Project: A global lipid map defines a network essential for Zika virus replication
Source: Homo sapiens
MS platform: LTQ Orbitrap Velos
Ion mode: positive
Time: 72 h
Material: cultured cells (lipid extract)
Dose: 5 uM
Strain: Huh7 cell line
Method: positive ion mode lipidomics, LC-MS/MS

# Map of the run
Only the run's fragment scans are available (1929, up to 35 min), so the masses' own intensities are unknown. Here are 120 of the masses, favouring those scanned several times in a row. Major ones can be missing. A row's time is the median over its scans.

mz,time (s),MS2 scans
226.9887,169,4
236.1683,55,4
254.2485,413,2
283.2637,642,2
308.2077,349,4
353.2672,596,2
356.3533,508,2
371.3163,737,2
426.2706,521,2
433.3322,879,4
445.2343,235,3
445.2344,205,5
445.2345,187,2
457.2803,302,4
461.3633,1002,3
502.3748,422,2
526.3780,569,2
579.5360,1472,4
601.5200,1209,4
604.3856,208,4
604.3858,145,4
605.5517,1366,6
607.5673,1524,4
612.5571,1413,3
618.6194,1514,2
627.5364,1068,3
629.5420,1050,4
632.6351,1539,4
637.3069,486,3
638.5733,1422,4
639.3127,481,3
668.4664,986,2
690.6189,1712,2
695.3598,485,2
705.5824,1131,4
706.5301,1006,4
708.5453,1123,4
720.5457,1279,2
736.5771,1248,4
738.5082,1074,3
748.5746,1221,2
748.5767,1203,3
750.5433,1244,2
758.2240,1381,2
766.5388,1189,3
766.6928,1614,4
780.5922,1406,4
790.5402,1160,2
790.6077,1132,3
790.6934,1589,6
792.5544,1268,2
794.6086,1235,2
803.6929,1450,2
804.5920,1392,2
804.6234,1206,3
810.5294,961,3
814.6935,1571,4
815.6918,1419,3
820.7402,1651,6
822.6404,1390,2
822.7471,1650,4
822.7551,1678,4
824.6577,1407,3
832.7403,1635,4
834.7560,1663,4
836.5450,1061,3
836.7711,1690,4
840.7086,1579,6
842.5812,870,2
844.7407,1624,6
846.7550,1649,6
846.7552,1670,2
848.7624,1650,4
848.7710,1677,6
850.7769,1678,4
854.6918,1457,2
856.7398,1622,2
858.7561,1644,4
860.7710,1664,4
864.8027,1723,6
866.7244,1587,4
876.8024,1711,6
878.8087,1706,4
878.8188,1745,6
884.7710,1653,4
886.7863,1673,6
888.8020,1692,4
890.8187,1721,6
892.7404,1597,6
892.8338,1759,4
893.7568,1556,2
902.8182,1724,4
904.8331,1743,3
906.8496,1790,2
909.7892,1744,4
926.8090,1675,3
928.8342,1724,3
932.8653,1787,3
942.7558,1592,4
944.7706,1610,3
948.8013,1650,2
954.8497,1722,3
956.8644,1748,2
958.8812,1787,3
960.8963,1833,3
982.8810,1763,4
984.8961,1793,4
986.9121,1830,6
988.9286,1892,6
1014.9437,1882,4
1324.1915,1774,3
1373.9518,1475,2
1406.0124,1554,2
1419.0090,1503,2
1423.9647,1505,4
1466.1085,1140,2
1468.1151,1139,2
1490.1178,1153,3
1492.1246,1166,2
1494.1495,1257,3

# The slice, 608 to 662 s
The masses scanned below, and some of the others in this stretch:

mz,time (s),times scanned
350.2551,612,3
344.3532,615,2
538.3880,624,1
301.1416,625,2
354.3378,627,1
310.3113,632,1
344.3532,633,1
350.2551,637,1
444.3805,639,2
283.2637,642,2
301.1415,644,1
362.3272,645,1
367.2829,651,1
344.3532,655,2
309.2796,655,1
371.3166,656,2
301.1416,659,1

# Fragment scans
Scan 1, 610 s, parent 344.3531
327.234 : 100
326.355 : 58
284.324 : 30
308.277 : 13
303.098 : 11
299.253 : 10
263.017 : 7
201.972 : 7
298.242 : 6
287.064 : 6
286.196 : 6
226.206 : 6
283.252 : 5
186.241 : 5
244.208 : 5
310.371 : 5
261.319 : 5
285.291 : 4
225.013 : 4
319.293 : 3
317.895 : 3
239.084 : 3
Best ion formula, uncertain: C21H46NO2+.

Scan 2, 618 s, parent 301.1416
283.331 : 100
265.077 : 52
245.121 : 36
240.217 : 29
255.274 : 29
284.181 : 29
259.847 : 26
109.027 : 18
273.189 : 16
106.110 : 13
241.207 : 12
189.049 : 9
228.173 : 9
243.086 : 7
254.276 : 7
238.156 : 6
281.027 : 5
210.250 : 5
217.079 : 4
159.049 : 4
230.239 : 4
Ion formula C16H22NaO4+; adduct and structure open. Another ion of the same compound would help confirm this.

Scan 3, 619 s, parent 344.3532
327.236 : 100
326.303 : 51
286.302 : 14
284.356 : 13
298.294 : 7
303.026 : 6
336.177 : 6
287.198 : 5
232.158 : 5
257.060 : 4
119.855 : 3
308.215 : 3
Best ion formula, uncertain: C21H46NO2+.

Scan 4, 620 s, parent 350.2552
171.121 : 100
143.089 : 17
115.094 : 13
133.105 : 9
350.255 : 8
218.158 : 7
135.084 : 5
Formula candidates: C18H40NOS2+ 0.19.

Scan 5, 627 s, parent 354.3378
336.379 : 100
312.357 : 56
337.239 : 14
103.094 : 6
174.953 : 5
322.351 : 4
Best ion formula, uncertain: C22H44NO2+. This scan alone may not settle the call. Some main peaks are unassigned, so the spectrum may be mixed.

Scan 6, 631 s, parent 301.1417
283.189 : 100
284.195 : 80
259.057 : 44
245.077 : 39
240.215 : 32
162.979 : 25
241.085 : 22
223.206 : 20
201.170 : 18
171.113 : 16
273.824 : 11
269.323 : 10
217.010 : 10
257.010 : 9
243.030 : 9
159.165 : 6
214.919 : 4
Ion formula C16H22NaO4+; adduct and structure open. Another ion of the same compound would help confirm this.

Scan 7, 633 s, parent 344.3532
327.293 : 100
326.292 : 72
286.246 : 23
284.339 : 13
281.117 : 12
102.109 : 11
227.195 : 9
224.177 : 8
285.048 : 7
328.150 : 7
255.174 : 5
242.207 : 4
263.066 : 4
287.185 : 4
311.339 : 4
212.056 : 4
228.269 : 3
Best ion formula, uncertain: C21H46NO2+.

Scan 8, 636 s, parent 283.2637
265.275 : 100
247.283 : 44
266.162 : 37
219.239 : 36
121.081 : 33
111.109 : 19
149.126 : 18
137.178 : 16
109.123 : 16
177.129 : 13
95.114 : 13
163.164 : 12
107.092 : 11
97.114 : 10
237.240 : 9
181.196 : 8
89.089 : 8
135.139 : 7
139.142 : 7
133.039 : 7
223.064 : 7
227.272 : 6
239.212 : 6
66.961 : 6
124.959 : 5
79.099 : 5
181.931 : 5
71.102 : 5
Best ion formula, uncertain: C18H35O2+. Some main peaks are unassigned, so the spectrum may be mixed.

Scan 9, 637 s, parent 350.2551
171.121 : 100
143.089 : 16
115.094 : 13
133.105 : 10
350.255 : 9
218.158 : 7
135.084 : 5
Formula candidates: C18H40NOS2+ 0.19.

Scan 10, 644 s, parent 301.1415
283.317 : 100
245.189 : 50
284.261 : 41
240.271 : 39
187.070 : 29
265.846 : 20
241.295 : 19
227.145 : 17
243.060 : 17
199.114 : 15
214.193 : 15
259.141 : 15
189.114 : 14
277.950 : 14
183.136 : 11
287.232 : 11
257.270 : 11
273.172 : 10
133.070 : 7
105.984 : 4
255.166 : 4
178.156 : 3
Ion formula C16H22NaO4+; adduct and structure open. This scan alone may not settle the call. Some main peaks are unassigned, so the spectrum may be mixed.

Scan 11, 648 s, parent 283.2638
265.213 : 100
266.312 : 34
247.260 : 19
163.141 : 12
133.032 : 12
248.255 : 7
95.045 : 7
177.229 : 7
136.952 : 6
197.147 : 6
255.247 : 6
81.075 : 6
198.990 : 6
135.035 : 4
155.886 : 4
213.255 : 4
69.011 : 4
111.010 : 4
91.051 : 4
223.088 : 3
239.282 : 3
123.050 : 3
Best ion formula, uncertain: C18H35O2+. Some main peaks are unassigned, so the spectrum may be mixed.

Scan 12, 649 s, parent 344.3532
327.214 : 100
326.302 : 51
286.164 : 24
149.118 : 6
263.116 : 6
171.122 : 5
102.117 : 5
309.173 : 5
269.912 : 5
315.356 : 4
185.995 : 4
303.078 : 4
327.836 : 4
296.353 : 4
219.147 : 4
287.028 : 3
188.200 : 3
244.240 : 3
Best ion formula, uncertain: C21H46NO2+. This scan alone may not settle the call.

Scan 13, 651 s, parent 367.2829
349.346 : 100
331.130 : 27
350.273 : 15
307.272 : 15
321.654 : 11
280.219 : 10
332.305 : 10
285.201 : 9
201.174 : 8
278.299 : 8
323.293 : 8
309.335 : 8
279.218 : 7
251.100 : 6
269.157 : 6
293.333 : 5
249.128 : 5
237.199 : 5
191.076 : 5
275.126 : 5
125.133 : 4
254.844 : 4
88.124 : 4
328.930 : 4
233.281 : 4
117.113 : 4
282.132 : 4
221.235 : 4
Best ion formula, uncertain: C20H40NaO4+. Another ion of the same compound would help confirm this. Some main peaks are unassigned, so the spectrum may be mixed.

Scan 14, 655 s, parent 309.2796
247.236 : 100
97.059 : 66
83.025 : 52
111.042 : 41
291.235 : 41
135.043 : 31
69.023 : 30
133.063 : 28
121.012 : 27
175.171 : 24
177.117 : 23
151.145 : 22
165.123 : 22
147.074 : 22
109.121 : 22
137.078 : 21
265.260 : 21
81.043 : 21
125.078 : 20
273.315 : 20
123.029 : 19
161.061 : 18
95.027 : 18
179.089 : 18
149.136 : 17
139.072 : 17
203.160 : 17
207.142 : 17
Best ion formula, uncertain: C20H37O2+. This scan alone may not settle the call. Some main peaks are unassigned, so the spectrum may be mixed.

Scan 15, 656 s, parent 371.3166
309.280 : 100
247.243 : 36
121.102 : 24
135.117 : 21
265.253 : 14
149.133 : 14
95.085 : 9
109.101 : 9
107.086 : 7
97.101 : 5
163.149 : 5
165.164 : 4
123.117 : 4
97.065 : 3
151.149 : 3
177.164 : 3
C22H43O4+; most likely C22H42O4 as [M+H]+. No structure assigned. (p = 1.00). Likely class: Fatty Acyls.
Assigned peaks:
- 95.085: C7H11+
- 97.101: C7H13+
- 107.086: C8H11+
- 109.101: C8H13+
- 121.102: C9H13+
- 135.117: C10H15+
- 149.133: C11H17+
- 163.149: C12H19+
- 265.253: C18H33O+
- 309.280: C20H37O2+ (loss of C2H6O2)
Chance of each structure for C22H42O4 [M+H]+:
- 48% 2-(2-hydroxyethoxy)ethyl (Z)-octadec-9-enoate, CCCCCCCCC=CCCCCCCCC(=O)OCCOCCO
- 52% something else

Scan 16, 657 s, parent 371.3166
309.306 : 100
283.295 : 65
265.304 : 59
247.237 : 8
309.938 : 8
Ion formula C22H43O4+; adduct and structure open. This scan alone may not settle the call. Some main peaks are unassigned, so the spectrum may be mixed.

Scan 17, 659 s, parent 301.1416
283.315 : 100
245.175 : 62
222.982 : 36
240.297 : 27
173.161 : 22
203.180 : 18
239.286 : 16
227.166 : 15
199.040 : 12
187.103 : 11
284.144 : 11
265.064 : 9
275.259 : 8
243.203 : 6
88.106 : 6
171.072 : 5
Ion formula C16H22NaO4+; adduct and structure open. This scan alone may not settle the call. Some main peaks are unassigned, so the spectrum may be mixed.

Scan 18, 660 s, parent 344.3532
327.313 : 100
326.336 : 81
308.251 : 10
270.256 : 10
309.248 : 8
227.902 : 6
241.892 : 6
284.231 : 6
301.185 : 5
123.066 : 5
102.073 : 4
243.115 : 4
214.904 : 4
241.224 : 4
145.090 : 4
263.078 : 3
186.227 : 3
Best ion formula, uncertain: C21H46NO2+.

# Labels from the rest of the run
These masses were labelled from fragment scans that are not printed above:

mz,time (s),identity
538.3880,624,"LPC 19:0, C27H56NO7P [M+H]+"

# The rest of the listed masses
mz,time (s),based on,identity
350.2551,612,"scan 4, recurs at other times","not assigned (perhaps background, or a peak's tail)"
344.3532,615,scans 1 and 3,tentatively C21H46NO2+
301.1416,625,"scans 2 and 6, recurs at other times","probably C16H22NaO4+ (perhaps background, or a peak's tail)"
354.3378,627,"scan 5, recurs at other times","tentatively C22H44NO2+ (the spectrum may be mixed) (perhaps background, or a peak's tail)"
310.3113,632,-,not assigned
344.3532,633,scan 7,tentatively C21H46NO2+
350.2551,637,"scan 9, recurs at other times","not assigned (perhaps background, or a peak's tail)"
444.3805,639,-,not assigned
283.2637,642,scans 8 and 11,tentatively C18H35O2+ (the spectrum may be mixed)
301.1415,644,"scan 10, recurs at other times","probably C16H22NaO4+ (the spectrum may be mixed) (perhaps background, or a peak's tail)"
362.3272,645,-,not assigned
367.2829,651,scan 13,tentatively C20H40NaO4+ (the spectrum may be mixed)
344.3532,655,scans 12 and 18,tentatively C21H46NO2+
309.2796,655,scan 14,tentatively C20H37O2+ (the spectrum may be mixed)
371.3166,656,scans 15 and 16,probably C22H42O4 [M+H]+
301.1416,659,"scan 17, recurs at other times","probably C16H22NaO4+ (the spectrum may be mixed) (perhaps background, or a peak's tail)"